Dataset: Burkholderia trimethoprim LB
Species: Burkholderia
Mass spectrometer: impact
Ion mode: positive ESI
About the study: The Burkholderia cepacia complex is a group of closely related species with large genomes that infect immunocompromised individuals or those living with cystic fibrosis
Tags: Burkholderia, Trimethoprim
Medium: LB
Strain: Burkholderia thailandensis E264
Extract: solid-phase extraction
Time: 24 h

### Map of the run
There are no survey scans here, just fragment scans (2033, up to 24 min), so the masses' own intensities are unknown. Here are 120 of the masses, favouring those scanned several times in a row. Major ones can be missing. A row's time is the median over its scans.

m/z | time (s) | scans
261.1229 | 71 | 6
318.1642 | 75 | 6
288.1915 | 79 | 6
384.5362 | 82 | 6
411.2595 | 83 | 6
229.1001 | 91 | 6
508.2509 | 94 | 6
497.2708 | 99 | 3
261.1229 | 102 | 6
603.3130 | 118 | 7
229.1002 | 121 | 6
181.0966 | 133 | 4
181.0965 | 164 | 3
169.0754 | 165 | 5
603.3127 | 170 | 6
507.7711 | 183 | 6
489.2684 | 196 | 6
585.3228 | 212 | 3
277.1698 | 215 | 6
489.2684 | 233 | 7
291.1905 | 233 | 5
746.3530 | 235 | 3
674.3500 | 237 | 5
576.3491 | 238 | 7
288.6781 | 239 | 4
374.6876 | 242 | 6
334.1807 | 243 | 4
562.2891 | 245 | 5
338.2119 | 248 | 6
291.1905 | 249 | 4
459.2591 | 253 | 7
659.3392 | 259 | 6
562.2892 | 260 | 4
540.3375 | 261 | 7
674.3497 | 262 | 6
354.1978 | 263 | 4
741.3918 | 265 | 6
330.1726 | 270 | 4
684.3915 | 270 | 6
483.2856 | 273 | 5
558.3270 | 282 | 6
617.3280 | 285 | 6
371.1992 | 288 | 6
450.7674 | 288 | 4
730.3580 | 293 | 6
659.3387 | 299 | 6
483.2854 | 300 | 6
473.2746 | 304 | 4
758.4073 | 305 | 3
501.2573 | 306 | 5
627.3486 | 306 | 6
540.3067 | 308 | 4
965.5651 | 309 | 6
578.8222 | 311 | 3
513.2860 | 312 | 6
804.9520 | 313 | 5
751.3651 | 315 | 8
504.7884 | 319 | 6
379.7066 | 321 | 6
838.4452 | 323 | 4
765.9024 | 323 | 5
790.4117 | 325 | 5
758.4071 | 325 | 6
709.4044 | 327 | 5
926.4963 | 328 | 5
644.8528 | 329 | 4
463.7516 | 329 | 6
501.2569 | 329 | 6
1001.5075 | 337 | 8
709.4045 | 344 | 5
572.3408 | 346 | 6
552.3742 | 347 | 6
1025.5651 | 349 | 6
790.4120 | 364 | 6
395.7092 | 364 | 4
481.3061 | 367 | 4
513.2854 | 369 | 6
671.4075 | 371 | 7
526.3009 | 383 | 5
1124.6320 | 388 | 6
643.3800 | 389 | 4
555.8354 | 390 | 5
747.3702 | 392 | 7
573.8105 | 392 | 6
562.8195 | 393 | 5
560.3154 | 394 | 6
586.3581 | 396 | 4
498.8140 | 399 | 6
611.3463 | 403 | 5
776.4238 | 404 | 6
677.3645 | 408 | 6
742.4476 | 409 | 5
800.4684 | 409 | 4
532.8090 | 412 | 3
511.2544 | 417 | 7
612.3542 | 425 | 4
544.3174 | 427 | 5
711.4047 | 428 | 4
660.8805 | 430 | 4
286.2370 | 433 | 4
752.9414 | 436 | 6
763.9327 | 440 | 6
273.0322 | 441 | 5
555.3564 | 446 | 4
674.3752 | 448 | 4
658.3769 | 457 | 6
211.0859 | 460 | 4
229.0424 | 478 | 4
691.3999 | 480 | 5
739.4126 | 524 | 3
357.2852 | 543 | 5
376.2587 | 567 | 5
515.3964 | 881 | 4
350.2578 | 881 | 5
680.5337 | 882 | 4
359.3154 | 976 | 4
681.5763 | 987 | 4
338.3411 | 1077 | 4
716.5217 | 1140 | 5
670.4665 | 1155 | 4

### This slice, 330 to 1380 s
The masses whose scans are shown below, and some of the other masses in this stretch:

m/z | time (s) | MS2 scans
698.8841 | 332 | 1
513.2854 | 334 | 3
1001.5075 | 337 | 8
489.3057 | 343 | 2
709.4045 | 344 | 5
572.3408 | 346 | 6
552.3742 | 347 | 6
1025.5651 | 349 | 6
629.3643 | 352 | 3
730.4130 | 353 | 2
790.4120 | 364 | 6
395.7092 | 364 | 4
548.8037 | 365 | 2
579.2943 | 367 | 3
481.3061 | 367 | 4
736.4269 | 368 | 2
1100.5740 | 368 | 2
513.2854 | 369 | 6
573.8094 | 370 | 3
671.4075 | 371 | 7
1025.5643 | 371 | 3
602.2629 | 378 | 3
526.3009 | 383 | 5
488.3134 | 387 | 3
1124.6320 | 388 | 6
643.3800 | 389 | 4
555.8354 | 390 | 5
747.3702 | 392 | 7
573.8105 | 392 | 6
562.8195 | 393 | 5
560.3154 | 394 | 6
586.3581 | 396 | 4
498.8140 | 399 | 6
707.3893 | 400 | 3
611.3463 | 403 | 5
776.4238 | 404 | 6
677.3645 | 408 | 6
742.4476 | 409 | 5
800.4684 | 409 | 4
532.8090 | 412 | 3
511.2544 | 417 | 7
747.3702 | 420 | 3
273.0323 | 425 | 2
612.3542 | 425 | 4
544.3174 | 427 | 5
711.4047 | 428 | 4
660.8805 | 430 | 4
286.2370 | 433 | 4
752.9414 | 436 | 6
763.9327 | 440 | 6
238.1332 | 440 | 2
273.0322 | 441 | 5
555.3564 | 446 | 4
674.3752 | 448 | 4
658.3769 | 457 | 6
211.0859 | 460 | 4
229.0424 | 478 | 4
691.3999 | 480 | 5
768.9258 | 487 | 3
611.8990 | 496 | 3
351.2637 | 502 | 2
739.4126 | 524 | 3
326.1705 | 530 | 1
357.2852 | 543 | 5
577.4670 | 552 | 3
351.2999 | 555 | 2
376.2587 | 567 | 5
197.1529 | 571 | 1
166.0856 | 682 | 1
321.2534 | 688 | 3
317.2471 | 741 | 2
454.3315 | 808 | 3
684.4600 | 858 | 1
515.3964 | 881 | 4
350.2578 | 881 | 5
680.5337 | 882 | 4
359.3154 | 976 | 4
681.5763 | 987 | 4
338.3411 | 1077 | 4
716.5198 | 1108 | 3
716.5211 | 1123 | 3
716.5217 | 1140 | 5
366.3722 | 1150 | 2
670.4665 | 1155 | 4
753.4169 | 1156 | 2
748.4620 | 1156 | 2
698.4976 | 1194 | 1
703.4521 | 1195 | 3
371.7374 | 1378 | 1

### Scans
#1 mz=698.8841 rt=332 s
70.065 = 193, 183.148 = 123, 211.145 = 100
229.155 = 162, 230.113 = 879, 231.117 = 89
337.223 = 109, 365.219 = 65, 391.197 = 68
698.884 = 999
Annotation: Fragments with one fitting formula: 70.065 C4H8N+. Formula: undetermined. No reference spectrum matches.

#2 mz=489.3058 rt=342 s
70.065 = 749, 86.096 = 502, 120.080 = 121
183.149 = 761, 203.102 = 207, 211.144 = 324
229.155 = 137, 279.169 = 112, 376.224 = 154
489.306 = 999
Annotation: Likely formula C26H40N4O5 ([M+H]+, ion C26H41N4O5+). Likely class: Polypeptides.
Assigned peaks: 70.065 C4H8N+ | 86.096 C5H12N+ | 203.102 C8H15N2O4+ | 279.169 C15H23N2O3+ | 489.306 precursor
Possible structures for C26H40N4O5 [M+H]+ (probability): 0.08 CCC(C)C(NC(=O)C(NC(=O)C1CCCN1C(=O)C(N)Cc1ccccc1)C(C)CC)C(=O)O (in silico) | 0.04 CCC(C)C(NC(=O)C1CCCN1C(=O)C(N)Cc1ccccc1)C(=O)NC(CC(C)C)C(=O)O (in silico) | 0.03 CCC(C)C(NC(=O)C(CC(C)C)NC(=O)C1CCCN1C(=O)C(N)Cc1ccccc1)C(=O)O (in silico) | 0.85 something else

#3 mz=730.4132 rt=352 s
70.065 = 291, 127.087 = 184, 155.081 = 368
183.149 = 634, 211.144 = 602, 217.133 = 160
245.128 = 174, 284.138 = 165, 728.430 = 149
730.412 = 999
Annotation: Likely formula C36H55N7O9 ([M+H]+, ion C36H56N7O9+).
Assigned peaks: 70.065 C4H8N+ | 127.087 C6H11N2O+ | 155.081 C7H11N2O2+ | 217.133 C13H17N2O+ | 245.128 C14H17N2O2+ | 284.138 C16H18N3O2+ | 730.412 precursor

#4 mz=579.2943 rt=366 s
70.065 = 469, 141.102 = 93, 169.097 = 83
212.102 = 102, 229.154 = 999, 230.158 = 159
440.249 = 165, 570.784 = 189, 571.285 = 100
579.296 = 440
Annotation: Fragments with one fitting formula: 141.102 C7H13N2O+, 70.065 C4H8N+. Formula: undetermined. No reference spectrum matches.

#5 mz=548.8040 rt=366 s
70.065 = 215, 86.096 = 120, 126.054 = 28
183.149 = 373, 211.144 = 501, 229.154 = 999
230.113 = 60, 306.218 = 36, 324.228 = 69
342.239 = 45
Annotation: Fragments with one fitting formula: 86.096 C5H12N+, 70.065 C4H8N+. Formula: undetermined. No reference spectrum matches.

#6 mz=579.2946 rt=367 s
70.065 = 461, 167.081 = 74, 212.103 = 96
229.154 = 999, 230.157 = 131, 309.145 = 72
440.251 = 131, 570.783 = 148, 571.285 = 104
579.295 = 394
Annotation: Fragments with one fitting formula: 167.081 C8H11N2O2+, 70.065 C4H8N+. Formula: undetermined. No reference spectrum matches.

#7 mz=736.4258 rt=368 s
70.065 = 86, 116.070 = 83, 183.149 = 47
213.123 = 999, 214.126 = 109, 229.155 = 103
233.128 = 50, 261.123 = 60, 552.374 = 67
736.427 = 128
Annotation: Fragments with one fitting formula: 116.070 C5H10NO2+, 70.065 C4H8N+. Formula: undetermined. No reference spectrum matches.

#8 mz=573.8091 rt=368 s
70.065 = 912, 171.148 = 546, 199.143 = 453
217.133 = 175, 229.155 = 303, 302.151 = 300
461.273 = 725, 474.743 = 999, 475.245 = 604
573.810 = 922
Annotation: Fragments with one fitting formula: 70.065 C4H8N+. Formula: undetermined. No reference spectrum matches.

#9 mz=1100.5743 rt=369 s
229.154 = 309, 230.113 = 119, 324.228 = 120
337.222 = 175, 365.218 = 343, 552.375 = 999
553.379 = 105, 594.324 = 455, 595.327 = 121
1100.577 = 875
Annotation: Tentative composition C55H78N11O13+.

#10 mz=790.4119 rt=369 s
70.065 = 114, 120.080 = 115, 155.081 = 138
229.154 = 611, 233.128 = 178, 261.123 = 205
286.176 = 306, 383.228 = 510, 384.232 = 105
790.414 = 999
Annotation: Likely CCC(C)C(NC(=O)C1CCCN1C(=O)CNC(=O)C1CCCN1C(=O)C(Cc1ccccc1)NC(=O)C1CCCN1C(=O)C(N)Cc1ccc(O)cc1)C(=O)O or a close isomer (C41H55N7O9, [M+H]+).
Assigned peaks: 70.065 C4H8N+ | 155.081 C7H11N2O2+ | 233.128 C13H17N2O2+ | 261.123 C14H17N2O3+ | 790.414 precursor

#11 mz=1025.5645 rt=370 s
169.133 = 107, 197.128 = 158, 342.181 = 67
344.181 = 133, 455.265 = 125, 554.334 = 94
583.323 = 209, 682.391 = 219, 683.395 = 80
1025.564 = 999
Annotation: Tentative composition C50H77N10O13+.
Assigned peaks: 169.133 C9H17N2O+ | 197.128 C10H17N2O2+ | 342.181 C19H24N3O3+ | 1025.564 precursor

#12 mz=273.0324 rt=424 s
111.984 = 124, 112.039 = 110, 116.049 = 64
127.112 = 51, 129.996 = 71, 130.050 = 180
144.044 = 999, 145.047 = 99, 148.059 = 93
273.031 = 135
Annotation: Ion formula C13H9N2O3S+; adduct and structure open.
Assigned peaks: 111.984 C4H2NOS+ | 116.049 C8H6N+ | 129.996 C4H4NO2S+ | 144.044 C9H6NO+ | 273.031 precursor

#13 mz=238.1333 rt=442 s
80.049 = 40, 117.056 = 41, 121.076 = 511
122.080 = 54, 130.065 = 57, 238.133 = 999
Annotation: Likely formula C15H15N3 ([M+H]+, ion C15H16N3+). Likely class: Indoles and derivatives.
Assigned peaks: 80.049 C5H6N+ | 121.076 C7H9N2+ | 130.065 C9H8N+ | 238.133 precursor

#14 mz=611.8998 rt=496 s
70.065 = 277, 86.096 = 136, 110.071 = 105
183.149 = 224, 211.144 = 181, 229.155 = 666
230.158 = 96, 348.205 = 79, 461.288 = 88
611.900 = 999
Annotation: Fragments with one fitting formula: 86.096 C5H12N+, 70.065 C4H8N+. Formula: undetermined. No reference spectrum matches.

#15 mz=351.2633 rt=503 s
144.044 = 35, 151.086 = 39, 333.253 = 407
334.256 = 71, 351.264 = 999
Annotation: Ion formula C20H35N2O3+; adduct and structure open.
Assigned peaks: 144.044 C9H6NO+ | 151.086 C8H11N2O+ | 333.253 C20H33N2O2+ loss of H2O | 351.264 precursor

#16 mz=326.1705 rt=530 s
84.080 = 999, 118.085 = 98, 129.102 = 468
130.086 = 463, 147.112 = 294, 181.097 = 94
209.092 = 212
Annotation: Ranked ion formulas (unconfirmed): C15H24N3O5+, score 0.87. The first would be C15H23N3O5 as [M+H]+. Under C15H24N3O5+: peaks explained: 209.092 C10H13N2O3+, 181.097 C9H13N2O2+, 147.112 C6H15N2O2+, 130.086 C6H12NO2+, 129.102 C6H13N2O+, 118.085 C5H12NO2+, 84.080 C5H10N+. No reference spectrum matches.

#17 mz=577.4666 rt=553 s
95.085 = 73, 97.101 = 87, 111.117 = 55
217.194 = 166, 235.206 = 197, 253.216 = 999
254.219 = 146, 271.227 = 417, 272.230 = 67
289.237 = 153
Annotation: Ion formula C32H65O8+; adduct and structure open.
Assigned peaks: 95.085 C7H11+ | 97.101 C7H13+ | 111.117 C8H15+ | 217.194 C16H25+ | 235.206 C16H27O+ | 253.216 C16H29O2+ | 271.227 C16H31O3+ | 289.237 C16H33O4+

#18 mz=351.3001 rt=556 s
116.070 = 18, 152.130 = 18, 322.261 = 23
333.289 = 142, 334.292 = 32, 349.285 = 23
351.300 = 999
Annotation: Likely formula C21H38N2O2 ([M+H]+, ion C21H39N2O2+).
Assigned peaks: 116.070 C5H10NO2+ | 322.261 C19H34N2O2+• | 333.289 C21H37N2O+ loss of H2O | 351.300 precursor

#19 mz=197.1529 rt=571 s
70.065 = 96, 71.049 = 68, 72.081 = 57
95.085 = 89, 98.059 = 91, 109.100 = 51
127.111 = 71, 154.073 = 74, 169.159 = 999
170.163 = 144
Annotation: Ion formula C12H21O2+; adduct and structure open.
Assigned peaks: 71.049 C4H7O+ | 95.085 C7H11+ | 109.100 C8H13+ loss of C4H8O2 | 127.111 C8H15O+ loss of C4H6O | 169.159 C11H21O+ loss of CO
Possible structures for C12H22O3 [M+H-H2O]+ (probability): 0.18 5-oxododecanoic Acid, CCCCCCCC(=O)CCCC(=O)O | 0.82 something else

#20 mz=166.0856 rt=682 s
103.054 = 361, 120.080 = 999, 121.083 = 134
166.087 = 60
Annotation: Likely formula C9H11NO2 ([M+H]+, ion C9H12NO2+).
Assigned peaks: 103.054 C8H7+ loss of CH5NO2 | 166.087 precursor
Possible structures for C9H11NO2 [M+H]+ (probability): 0.41 Phenylalanine, NC(Cc1ccccc1)C(=O)O | 0.59 something else

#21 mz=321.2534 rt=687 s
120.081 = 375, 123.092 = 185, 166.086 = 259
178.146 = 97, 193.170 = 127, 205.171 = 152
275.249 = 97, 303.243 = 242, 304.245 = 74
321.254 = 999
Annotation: Likely formula C19H32N2O2 ([M+H]+, ion C19H33N2O2+).
Assigned peaks: 123.092 C7H11N2+ | 166.086 C9H12NO2+ | 178.146 C11H18N2+• | 193.170 C12H21N2+ | 303.243 C19H31N2O+ loss of H2O | 321.254 precursor

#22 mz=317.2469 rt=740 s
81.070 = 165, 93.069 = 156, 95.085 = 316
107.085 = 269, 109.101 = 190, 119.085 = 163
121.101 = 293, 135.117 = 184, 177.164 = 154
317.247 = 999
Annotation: Ion formula C21H33O2+; adduct and structure open.
Assigned peaks: 81.070 C6H9+ | 93.069 C7H9+ | 95.085 C7H11+ | 107.085 C8H11+ | 109.101 C8H13+ | 119.085 C9H11+ | 121.101 C9H13+ | 135.117 C10H15+ | 177.164 C13H21+ | 317.247 precursor

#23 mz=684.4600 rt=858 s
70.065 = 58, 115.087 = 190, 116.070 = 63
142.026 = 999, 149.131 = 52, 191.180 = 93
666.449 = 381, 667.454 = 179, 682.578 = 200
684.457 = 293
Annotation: Mass differences fit H2O to 666.449. Fragments with one fitting formula: 116.070 C5H10NO2+, 70.065 C4H8N+. Ranked ion formulas (unconfirmed): C37H67NO8P+, score 0.40. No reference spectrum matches.

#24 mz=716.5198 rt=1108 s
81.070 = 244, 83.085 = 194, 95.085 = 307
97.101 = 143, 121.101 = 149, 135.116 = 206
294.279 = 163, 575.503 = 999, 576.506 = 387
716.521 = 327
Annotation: phosphatidylethanolamine; PE 34:2; C39H74NO8P; [M+H]+.
Assigned peaks: 81.070 C6H9+ | 83.085 C6H11+ | 95.085 C7H11+ | 97.101 C7H13+ | 121.101 C9H13+ | 135.116 C10H15+ | 294.279 C19H36NO+ | 575.503 C37H67O4+ | 716.521 precursor

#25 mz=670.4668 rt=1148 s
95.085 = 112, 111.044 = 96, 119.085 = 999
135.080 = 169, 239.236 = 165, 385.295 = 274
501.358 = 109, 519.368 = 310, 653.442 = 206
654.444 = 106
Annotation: Tentative composition C40H64NO7+.
Assigned peaks: 95.085 C7H11+ | 111.044 C6H7O2+ | 119.085 C9H11+ | 135.080 C9H11O+ | 239.236 C16H31O+ | 385.295 C22H41O5+ | 501.358 C31H49O5+ | 519.368 C31H51O6+ | 653.442 C40H61O7+ loss of NH3
Possible structures for C40H60O7 [M+NH4]+ (probability): 0.11 CCCCCCCCCCCCCCCC(=O)OCC(O)C1OC(c2ccc(C)c(C)c2)OC2COC(c3ccc(C)c(C)c3)OC21 (in silico) | 0.03 CCCCCCCCCCCCCCCC(=O)OC(CO)C1OC(c2ccc(C)c(C)c2)OC2COC(c3ccc(C)c(C)c3)OC21 (in silico) | 0.86 something else

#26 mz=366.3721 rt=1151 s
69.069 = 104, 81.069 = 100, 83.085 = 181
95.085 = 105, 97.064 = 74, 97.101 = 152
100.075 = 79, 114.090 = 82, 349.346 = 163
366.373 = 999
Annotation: Likely formula C24H47NO ([M+H]+, ion C24H48NO+).
Assigned peaks: 69.069 C5H9+ | 81.069 C6H9+ | 83.085 C6H11+ | 95.085 C7H11+ | 97.064 C6H9O+ | 97.101 C7H13+ | 100.075 C5H10NO+ | 114.090 C6H12NO+ | 349.346 C24H45O+ loss of NH3 | 366.373 precursor

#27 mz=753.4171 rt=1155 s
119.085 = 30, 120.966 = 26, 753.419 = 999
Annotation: Likely siloxane background ion. This scan alone may not settle the call.

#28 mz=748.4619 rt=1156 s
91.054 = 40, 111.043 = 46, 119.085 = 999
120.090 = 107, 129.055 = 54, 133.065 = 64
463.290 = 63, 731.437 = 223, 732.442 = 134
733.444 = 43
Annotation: Mass differences fit NH3 to 731.437. Ranked ion formulas (unconfirmed): C41H66NO11+, score 0.81. Under C41H66NO11+: assigned product ions: 731.437 C41H63O11+, 463.290 C23H43O9+, 133.065 C9H9O+, 129.055 C6H9O3+, 119.085 C9H11+, 111.043 C6H7O2+, 91.054 C7H7+. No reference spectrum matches.

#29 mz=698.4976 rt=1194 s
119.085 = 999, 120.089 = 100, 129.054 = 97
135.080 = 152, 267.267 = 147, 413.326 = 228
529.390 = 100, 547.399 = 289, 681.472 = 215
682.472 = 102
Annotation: Tentative composition C42H68NO7+.
Assigned peaks: 119.085 C9H11+ | 129.054 C6H9O3+ | 135.080 C9H11O+ | 267.267 C18H35O+ | 413.326 C24H45O5+ | 547.399 C33H55O6+ | 681.472 C42H65O7+ loss of NH3
Possible structures for C42H64O7 [M+NH4]+ (probability): 0.33 CCCCCCCCCCCCCCCCCC(=O)OCC(O)C1OC(c2ccc(C)c(C)c2)OC2COC(c3ccc(C)c(C)c3)OC21 | 0.67 something else

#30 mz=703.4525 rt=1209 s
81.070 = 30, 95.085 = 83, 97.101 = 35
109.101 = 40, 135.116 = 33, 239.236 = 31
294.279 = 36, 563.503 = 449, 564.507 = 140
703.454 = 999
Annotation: Tentative composition C42H64NaO7+. This scan alone may not settle the call.

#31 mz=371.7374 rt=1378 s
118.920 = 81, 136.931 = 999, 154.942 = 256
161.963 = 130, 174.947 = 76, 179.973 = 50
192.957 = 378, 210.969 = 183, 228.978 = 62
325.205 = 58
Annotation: Likely inorganic or metal-containing ion.

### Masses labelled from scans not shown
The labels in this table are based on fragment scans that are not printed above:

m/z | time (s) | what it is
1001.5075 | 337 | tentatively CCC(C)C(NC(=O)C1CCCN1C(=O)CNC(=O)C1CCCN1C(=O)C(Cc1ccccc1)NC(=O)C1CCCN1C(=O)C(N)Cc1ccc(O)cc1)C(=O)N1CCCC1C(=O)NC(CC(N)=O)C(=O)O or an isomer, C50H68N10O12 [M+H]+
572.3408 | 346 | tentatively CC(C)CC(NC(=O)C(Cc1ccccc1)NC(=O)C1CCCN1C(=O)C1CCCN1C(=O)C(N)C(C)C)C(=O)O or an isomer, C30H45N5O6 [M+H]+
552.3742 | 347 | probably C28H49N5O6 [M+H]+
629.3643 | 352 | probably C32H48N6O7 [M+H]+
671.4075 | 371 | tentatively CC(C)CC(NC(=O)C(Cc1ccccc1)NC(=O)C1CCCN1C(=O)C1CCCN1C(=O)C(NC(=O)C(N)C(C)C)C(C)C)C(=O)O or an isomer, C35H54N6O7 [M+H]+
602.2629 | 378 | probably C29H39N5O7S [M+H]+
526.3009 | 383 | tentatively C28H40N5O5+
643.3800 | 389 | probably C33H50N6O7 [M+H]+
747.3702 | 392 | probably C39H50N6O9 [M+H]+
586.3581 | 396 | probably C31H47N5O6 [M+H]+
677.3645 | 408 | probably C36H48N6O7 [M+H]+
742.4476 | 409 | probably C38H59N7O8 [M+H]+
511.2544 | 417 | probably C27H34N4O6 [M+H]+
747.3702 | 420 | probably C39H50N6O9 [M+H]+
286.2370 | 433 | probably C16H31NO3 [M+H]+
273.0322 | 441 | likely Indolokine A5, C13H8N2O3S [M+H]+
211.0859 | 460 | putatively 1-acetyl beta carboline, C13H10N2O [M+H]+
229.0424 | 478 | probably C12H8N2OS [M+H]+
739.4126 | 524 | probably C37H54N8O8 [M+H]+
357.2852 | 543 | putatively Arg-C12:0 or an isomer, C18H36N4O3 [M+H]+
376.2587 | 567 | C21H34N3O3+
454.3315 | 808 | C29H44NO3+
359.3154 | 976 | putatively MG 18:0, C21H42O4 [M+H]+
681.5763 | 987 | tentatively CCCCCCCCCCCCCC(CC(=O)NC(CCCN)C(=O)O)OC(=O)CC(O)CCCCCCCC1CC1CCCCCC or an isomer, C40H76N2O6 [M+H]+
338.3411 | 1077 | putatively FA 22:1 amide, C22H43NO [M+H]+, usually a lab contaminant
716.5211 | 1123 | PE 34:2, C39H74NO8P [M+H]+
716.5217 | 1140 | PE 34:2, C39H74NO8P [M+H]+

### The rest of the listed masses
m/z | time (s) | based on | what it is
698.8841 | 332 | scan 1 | unknown
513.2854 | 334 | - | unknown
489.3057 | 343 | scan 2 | probably C26H40N4O5 [M+H]+
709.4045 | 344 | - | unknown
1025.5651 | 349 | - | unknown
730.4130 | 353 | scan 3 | probably C36H55N7O9 [M+H]+
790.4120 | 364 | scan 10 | likely CCC(C)C(NC(=O)C1CCCN1C(=O)CNC(=O)C1CCCN1C(=O)C(Cc1ccccc1)NC(=O)C1CCCN1C(=O)C(N)Cc1ccc(O)cc1)C(=O)O or an isomer, C41H55N7O9 [M+H]+
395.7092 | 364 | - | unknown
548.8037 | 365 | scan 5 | unknown
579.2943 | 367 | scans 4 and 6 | unknown
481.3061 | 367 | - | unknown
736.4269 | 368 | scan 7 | unknown
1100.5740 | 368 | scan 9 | tentatively C55H78N11O13+
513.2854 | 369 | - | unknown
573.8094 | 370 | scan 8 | unknown
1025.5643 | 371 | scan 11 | tentatively C50H77N10O13+
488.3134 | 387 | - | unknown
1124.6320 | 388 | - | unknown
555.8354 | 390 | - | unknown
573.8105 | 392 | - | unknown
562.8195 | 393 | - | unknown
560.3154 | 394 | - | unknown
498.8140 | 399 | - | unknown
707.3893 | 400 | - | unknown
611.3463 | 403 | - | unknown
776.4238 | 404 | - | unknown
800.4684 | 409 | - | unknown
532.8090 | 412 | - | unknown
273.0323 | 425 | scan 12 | C13H9N2O3S+
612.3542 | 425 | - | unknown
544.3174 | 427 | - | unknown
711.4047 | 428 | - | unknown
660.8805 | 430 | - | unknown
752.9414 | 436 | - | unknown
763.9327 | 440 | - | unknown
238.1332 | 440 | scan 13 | probably C15H15N3 [M+H]+
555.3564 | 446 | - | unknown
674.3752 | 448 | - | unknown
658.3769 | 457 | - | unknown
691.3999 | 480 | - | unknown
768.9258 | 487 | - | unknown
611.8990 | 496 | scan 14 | unknown
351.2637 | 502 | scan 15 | C20H35N2O3+
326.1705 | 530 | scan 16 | unknown
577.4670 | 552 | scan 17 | C32H65O8+
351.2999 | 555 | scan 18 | probably C21H38N2O2 [M+H]+
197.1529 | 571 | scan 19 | C12H21O2+
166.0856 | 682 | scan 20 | probably C9H11NO2 [M+H]+
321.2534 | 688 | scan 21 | probably C19H32N2O2 [M+H]+
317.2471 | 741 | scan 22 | C21H33O2+
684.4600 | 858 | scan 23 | unknown
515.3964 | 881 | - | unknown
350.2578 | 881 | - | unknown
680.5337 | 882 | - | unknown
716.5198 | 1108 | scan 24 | PE 34:2, C39H74NO8P [M+H]+
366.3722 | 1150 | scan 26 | probably C24H47NO [M+H]+
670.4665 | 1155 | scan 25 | tentatively C40H64NO7+
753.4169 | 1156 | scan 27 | probably a siloxane background ion
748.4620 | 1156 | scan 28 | unknown
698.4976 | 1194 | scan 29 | tentatively C42H68NO7+
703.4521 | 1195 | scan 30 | tentatively C42H64NaO7+
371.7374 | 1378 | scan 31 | probably an inorganic or metal-containing ion